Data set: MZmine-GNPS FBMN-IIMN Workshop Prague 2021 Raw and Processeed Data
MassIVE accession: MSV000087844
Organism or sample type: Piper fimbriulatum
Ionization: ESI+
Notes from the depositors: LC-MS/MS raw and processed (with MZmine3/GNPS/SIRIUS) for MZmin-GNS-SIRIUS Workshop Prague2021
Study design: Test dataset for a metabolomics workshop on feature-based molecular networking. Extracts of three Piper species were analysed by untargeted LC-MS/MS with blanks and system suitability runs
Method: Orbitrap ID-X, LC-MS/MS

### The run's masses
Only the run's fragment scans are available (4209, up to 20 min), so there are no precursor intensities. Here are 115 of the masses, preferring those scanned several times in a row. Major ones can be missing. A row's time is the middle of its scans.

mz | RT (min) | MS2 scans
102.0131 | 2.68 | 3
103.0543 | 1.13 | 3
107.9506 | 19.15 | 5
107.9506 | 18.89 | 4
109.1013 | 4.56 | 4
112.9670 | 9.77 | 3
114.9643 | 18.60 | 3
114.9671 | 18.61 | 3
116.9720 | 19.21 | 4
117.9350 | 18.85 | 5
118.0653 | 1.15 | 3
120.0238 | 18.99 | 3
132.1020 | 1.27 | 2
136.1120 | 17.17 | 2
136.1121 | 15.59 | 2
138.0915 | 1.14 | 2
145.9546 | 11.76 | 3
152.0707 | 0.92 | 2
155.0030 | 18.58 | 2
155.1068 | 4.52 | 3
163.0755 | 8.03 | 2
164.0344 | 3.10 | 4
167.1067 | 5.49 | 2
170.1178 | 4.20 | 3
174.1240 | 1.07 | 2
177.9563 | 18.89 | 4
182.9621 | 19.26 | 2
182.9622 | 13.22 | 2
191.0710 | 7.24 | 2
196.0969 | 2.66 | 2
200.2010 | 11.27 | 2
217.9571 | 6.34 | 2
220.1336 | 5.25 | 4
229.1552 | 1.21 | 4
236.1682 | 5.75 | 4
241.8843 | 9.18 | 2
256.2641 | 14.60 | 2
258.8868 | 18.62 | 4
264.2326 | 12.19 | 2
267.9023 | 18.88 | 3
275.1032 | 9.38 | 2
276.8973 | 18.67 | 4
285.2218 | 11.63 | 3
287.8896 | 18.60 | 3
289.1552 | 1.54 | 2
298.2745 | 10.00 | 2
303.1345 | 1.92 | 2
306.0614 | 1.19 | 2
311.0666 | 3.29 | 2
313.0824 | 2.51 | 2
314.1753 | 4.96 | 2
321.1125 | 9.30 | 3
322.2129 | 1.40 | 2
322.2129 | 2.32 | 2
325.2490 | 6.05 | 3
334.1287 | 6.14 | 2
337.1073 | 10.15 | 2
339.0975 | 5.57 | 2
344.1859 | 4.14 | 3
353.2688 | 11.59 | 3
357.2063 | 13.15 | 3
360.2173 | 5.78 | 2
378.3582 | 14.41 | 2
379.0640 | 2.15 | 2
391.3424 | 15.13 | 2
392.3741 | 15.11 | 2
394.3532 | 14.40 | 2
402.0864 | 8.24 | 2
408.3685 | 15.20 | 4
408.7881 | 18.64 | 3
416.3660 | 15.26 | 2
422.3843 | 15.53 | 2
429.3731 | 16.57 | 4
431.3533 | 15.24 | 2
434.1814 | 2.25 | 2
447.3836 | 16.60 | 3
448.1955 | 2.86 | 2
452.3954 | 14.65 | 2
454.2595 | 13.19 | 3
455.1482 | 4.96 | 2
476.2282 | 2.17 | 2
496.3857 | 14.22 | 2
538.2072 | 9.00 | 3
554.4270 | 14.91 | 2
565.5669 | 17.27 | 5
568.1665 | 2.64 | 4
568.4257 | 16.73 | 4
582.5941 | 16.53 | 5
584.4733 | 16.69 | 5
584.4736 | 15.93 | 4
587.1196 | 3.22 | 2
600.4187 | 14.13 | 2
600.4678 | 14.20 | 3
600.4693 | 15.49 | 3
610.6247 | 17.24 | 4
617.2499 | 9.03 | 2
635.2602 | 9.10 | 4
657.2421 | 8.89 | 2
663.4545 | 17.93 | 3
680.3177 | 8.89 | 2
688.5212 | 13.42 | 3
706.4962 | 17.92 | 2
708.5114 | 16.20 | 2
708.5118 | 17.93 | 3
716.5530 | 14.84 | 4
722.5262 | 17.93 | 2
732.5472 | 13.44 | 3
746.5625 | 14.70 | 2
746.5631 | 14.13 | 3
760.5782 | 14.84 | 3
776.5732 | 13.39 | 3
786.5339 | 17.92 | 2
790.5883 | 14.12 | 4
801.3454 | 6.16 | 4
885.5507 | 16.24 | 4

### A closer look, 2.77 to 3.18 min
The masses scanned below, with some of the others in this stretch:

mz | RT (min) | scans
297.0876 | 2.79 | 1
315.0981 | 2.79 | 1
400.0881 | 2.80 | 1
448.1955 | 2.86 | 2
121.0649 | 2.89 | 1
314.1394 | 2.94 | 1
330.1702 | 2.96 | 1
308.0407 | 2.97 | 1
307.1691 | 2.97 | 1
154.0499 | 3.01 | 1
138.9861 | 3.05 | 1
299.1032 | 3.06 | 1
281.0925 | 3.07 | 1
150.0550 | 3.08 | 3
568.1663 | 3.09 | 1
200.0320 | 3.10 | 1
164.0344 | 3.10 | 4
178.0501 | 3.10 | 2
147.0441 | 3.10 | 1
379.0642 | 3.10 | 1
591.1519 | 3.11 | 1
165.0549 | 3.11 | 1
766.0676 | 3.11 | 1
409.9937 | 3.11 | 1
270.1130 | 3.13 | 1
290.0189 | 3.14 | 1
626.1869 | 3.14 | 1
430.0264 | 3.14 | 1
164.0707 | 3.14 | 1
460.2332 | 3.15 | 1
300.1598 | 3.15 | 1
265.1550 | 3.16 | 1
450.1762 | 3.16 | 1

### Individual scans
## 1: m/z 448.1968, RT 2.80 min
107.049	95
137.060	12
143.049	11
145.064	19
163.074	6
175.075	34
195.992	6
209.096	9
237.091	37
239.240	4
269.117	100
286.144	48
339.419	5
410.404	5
Ion formula C23H30NO8+; adduct and structure open. Likely class: Isoquinolines and derivatives.
Annotated peaks: 286.144 C17H20NO3+ | 269.117 C17H17O3+ | 237.091 C16H13O2+ | 209.096 C15H13O+ | 175.075 C11H11O2+ | 145.064 C10H9O+ | 143.049 C10H7O+ | 137.060 C8H9O2+ | 107.049 C7H7O+

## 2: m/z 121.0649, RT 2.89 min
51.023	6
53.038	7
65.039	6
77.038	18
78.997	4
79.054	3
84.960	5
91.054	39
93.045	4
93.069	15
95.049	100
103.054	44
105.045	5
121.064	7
Ion formula C8H9O+; adduct and structure open. Possibly formed in the source.
Annotated peaks: 121.064 C8H9O+ (precursor) | 103.054 C8H7+ (loss of H2O) | 95.049 C6H7O+ (loss of C2H2) | 93.069 C7H9+ (loss of CO) | 91.054 C7H7+ (loss of CH2O) | 77.038 C6H5+ (loss of C2H4O) | 65.039 C5H5+ (loss of C3H4O) | 53.038 C4H5+ (loss of C4H4O) | 51.023 C4H3+ (loss of C4H6O)

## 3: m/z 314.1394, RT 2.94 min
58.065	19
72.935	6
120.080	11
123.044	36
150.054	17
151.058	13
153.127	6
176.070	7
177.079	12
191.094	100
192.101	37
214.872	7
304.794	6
Ion formula probably C18H20NO4+.
Annotated peaks: 192.101 C11H14NO2+ | 191.094 C11H13NO2+• | 177.079 C10H11NO2+• | 176.070 C10H10NO2+ | 150.054 C8H8NO2+ | 123.044 C7H7O2+ | 120.080 C8H10N+ | 58.065 C3H8N+

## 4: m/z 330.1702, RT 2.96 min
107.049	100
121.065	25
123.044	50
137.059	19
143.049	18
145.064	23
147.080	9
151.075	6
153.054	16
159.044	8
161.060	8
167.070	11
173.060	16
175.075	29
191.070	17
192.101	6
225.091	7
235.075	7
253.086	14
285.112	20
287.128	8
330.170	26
Ion formula C19H24NO4+; adduct and structure open.
Annotated peaks: 330.170 C19H24NO4+ (precursor) | 285.112 C17H17O4+ (loss of C2H7N) | 253.086 C16H13O3+ | 235.075 C16H11O2+ | 225.091 C15H13O2+ | 192.101 C11H14NO2+ | 191.070 C11H11O3+ | 175.075 C11H11O2+ | 173.060 C11H9O2+ | 167.070 C9H11O3+ | 161.060 C10H9O2+ | 159.044 C10H7O2+ | 153.054 C8H9O3+ | 151.075 C9H11O2+ | 147.080 C10H11O+ | 145.064 C10H9O+ | 143.049 C10H7O+ | 137.059 C8H9O2+ | 123.044 C7H7O2+ | 121.065 C8H9O+ | 107.049 C7H7O+

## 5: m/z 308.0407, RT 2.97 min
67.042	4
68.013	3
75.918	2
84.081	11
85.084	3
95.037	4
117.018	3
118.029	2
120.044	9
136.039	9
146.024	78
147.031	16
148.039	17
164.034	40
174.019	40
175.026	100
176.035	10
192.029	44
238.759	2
Level 4: C13H10NO8+.
Annotated peaks: 192.029 C9H6NO4+ | 176.035 C9H6NO3+ | 175.026 C9H5NO3+• | 164.034 C8H6NO3+ | 148.039 C8H6NO2+ | 147.031 C8H5NO2+• | 136.039 C7H6NO2+ | 120.044 C7H6NO+

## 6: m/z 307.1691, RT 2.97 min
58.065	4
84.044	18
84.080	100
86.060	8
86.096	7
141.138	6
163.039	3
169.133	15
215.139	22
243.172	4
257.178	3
Ranked ion formulas (unconfirmed): C13H27N2O4S+ 0.82. If right, neutral C13H26N2O4S, [M+H]+. If C13H27N2O4S+: fragment formulas: 215.139 C10H19N2O3+, 169.133 C9H17N2O+, 141.138 C8H17N2+, 86.096 C5H12N+, 86.060 C4H8NO+, 84.080 C5H10N+, 84.044 C4H6NO+, 58.065 C3H8N+.

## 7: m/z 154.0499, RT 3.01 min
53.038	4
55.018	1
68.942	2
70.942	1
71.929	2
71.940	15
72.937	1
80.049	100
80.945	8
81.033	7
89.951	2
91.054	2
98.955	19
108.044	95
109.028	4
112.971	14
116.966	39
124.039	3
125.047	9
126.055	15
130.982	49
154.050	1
Likely formula C7H7NO3 ([M+H]+, ion C7H8NO3+).
Annotated peaks: 154.050 C7H8NO3+ (precursor) | 126.055 C6H8NO2+ (loss of CO) | 109.028 C6H5O2+ (loss of CH3NO) | 108.044 C6H6NO+ (loss of CH2O2) | 81.033 C5H5O+ (loss of C2H3NO2) | 80.049 C5H6N+ (loss of C2H2O3) | 53.038 C4H5+
Ranked candidates for C7H7NO3 [M+H]+: N-(3,4-dihydroxyphenyl)formamide, O=CNc1ccc(O)c(O)c1 18% | N-(2,3-dihydroxyphenyl)formamide, O=CNc1cccc(O)c1O 3% | not listed 79%

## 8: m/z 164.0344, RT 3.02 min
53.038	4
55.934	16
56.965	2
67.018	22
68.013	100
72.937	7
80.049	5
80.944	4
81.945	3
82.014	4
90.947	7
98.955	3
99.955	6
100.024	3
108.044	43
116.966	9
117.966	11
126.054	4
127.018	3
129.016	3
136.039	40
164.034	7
Ion formula C8H6NO3+; adduct and structure open.
Annotated peaks: 164.034 C8H6NO3+ (precursor) | 136.039 C7H6NO2+ (loss of CO) | 108.044 C6H6NO+ (loss of C2O2) | 80.049 C5H6N+ (loss of C3O3) | 68.013 C3H2NO+ (loss of C5H4O2) | 67.018 C4H3O+ (loss of C4H3NO2)

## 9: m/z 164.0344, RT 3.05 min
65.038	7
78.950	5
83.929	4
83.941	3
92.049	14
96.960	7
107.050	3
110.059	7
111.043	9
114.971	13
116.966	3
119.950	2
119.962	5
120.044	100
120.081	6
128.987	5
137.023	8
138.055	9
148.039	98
Ion formula C8H6NO3+; adduct and structure open.
Annotated peaks: 137.023 C7H5O3+ (loss of HCN) | 120.044 C7H6NO+ (loss of CO2) | 92.049 C6H6N+ (loss of C2O3) | 65.038 C5H5+ (loss of C3HNO3)

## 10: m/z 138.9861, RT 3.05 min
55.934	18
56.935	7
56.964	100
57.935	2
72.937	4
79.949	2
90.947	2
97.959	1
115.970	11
Likely inorganic or metal-containing ion.

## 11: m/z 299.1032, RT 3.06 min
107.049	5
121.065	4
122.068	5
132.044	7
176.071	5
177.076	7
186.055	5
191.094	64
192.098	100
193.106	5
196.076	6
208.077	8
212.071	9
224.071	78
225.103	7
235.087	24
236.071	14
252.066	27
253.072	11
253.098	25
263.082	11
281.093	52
Likely formula C16H14N2O4 ([M+H]+, ion C16H15N2O4+).

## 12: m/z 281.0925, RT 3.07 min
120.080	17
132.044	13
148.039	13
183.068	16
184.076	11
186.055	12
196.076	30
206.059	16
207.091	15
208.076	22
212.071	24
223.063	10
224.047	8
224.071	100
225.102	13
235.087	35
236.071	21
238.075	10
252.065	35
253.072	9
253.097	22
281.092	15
Elutes with scan 11, and together they fit one molecule, C16H14N2O4, as [M+H]+ there and [M+H-H2O]+ here. That would make the ion C16H13N2O3+.
Annotated peaks: 281.092 C16H13N2O3+ (precursor) | 253.097 C15H13N2O2+ (loss of CO) | 252.065 C15H10NO3+ (loss of CH3N) | 236.071 C15H10NO2+ (loss of CH3NO) | 235.087 C15H11N2O+ (loss of CH2O2) | 225.102 C14H13N2O+ (loss of C2O2) | 224.071 C14H10NO2+ (loss of C2H3NO) | 212.071 C13H10NO2+ (loss of C3H3NO) | 208.076 C14H10NO+ (loss of C2H3NO2) | 207.091 C14H11N2+ (loss of C2H2O3) | 206.059 C14H8NO+ (loss of C2H5NO2) | 196.076 C13H10NO+ (loss of C3H3NO2) | 186.055 C11H8NO2+ (loss of C5H5NO) | 184.076 C12H10NO+ (loss of C4H3NO2) | 183.068 C12H9NO+• | 148.039 C8H6NO2+ | 132.044 C8H6NO+

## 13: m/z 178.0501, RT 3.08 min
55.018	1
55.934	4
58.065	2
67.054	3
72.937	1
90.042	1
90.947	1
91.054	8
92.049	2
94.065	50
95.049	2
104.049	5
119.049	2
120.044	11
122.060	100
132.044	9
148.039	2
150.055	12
Ion formula C9H8NO3+; adduct and structure open.
Annotated peaks: 150.055 C8H8NO2+ (loss of CO) | 132.044 C8H6NO+ (loss of CH2O2) | 122.060 C7H8NO+ (loss of C2O2) | 120.044 C7H6NO+ (loss of C2H2O2) | 104.049 C7H6N+ (loss of C2H2O3) | 94.065 C6H8N+ (loss of C3O3) | 91.054 C7H7+ (loss of C2HNO3)

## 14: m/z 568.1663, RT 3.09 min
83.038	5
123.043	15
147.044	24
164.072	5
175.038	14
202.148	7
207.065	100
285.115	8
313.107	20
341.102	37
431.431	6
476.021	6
Ion formula probably C25H30NO14+.
Annotated peaks: 341.102 C19H17O6+ | 313.107 C18H17O5+ | 207.065 C11H11O4+ | 175.038 C10H7O3+ | 147.044 C9H7O2+ | 123.043 C7H7O2+

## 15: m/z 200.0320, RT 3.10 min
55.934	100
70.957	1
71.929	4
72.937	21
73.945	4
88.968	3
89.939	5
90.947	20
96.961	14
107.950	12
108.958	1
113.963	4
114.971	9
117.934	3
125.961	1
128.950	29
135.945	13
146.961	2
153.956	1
Ion formula C9H7NNaO3+; adduct and structure open. This ion alone may not settle the call. Some main peaks are unassigned, so the spectrum may be mixed.

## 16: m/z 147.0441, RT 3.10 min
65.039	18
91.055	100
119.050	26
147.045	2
Ion formula C9H7O2+; adduct and structure open.
Annotated peaks: 147.045 C9H7O2+ (precursor) | 119.050 C8H7O+ (loss of CO) | 91.055 C7H7+ (loss of C2O2) | 65.039 C5H5+ (loss of C4H2O2)

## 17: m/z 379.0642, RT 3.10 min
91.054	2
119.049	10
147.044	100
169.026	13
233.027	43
Tentatively Coumaroyl + C6H9O8, O=C(C=Cc1ccc(O)cc1)OC(C(=O)O)C(O)C(O)C(O)C(=O)O (C15H16O10, [M+Na]+).
Annotated peaks: 233.027 C6H10NaO8+ | 169.026 C9H6NaO2+ | 147.044 C9H7O2+ | 119.049 C8H7O+
Ranked candidates for C15H16O10 [M+Na]+: Coumaroyl + C6H9O8, O=C(C=Cc1ccc(O)cc1)OC(C(=O)O)C(O)C(O)C(O)C(=O)O 67% | not listed 33%

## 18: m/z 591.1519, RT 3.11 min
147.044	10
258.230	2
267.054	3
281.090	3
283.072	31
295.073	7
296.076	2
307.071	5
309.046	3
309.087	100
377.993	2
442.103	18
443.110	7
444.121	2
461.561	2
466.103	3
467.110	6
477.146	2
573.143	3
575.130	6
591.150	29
Ion formula probably C32H23N4O8+.
Annotated peaks: 591.150 C32H23N4O8+ (precursor) | 309.087 C17H13N2O4+ | 307.071 C17H11N2O4+ | 283.072 C15H11N2O4+ | 147.044 C9H7O2+
Ranked candidates for C32H22N4O8 [M+H]+: Oc1cc2cc(-c3c(O)c(O)cc4cc(-c5c(-c6c(O)c(O)cc7cc[nH]c67)[nH]c6cc(O)c(O)cc56)[nH]c34)[nH]c2cc1O 6% | Oc1cc2[nH]c(-c3c(O)c(O)cc4cc[nH]c34)c(-c3c(-c4c(O)c(O)cc5cc[nH]c45)[nH]c4cc(O)c(O)cc34)c2cc1O 5% | not listed 89%

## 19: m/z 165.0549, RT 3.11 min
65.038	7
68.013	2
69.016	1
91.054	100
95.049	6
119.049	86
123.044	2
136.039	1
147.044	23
Ion formula C9H9O3+; adduct and structure open. Likely class: Cinnamic acids and derivatives.
Annotated peaks: 147.044 C9H7O2+ (loss of H2O) | 119.049 C8H7O+ (loss of CH2O2) | 95.049 C6H7O+ (loss of C3H2O2) | 91.054 C7H7+ (loss of C2H2O3) | 65.038 C5H5+

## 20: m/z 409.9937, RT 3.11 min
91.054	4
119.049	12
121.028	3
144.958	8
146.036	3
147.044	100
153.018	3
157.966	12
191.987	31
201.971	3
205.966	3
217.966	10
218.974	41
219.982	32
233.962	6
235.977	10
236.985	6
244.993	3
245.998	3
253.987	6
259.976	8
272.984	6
Likely inorganic or metal-containing ion.

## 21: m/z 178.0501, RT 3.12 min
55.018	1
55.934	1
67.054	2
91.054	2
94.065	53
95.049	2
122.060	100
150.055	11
Ion formula C9H8NO3+; adduct and structure open.
Annotated peaks: 150.055 C8H8NO2+ (loss of CO) | 122.060 C7H8NO+ (loss of C2O2) | 94.065 C6H8N+ (loss of C3O3)

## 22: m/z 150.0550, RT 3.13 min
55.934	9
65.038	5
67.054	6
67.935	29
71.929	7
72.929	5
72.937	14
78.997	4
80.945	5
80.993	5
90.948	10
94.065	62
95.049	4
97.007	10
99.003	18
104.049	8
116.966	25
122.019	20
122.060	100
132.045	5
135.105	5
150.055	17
Ion formula C8H8NO2+; adduct and structure open.
Annotated peaks: 150.055 C8H8NO2+ (precursor) | 132.045 C8H6NO+ (loss of H2O) | 122.060 C7H8NO+ (loss of CO) | 104.049 C7H6N+ (loss of CH2O2) | 94.065 C6H8N+ (loss of C2O2) | 67.054 C5H7+ (loss of C3HNO2) | 65.038 C5H5+ (loss of C3H3NO2)

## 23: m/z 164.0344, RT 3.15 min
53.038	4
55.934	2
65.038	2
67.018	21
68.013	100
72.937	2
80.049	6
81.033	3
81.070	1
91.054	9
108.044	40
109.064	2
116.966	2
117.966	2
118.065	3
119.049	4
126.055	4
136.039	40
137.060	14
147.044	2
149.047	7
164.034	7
Ion formula C8H6NO3+; adduct and structure open.
Annotated peaks: 164.034 C8H6NO3+ (precursor) | 136.039 C7H6NO2+ (loss of CO) | 108.044 C6H6NO+ (loss of C2O2) | 80.049 C5H6N+ (loss of C3O3) | 68.013 C3H2NO+ (loss of C5H4O2) | 67.018 C4H3O+ (loss of C4H3NO2)

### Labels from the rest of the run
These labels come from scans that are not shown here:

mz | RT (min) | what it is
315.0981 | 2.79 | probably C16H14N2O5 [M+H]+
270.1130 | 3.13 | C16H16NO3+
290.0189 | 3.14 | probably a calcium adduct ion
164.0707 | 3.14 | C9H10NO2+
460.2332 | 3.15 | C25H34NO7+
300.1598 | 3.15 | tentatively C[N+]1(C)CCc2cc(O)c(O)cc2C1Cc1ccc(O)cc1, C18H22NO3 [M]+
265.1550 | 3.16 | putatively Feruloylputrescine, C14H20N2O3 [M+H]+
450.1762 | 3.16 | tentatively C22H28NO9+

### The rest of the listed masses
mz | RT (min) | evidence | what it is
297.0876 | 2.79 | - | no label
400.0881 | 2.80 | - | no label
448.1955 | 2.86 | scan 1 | C23H30NO8+
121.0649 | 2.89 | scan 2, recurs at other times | C8H9O+ (perhaps background, or a peak's tail)
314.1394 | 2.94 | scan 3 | tentatively C18H20NO4+
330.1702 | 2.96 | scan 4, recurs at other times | C19H24NO4+ (perhaps background, or a peak's tail)
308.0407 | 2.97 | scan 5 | C13H10NO8+
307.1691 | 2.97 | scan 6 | no label
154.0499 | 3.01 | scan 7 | probably C7H7NO3 [M+H]+
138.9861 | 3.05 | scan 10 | probably an inorganic or metal-containing ion
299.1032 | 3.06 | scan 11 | probably C16H14N2O4 [M+H]+
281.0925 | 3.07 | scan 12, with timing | probably [M+H-H2O]+ of the molecule that gives 299.1032 (C16H14N2O4)
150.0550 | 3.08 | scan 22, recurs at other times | C8H8NO2+ (perhaps background, or a peak's tail)
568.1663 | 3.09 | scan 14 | tentatively C25H30NO14+
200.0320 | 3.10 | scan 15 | probably C9H7NNaO3+ (the spectrum may be mixed)
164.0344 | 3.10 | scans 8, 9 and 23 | C8H6NO3+
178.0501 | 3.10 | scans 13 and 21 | C9H8NO3+
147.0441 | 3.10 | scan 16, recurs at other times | C9H7O2+ (perhaps background, or a peak's tail)
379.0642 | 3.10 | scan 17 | tentatively Coumaroyl + C6H9O8, C15H16O10 [M+Na]+
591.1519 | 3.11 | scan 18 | tentatively C32H23N4O8+
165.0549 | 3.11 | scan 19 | C9H9O3+
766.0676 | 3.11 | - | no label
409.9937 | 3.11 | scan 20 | probably an inorganic or metal-containing ion
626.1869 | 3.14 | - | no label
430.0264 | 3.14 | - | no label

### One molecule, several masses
- At 3.06 min, 2 masses probably come from one molecule, C16H14N2O4: 299.1032 [M+H]+ and 281.0925 [M+H-H2O]+.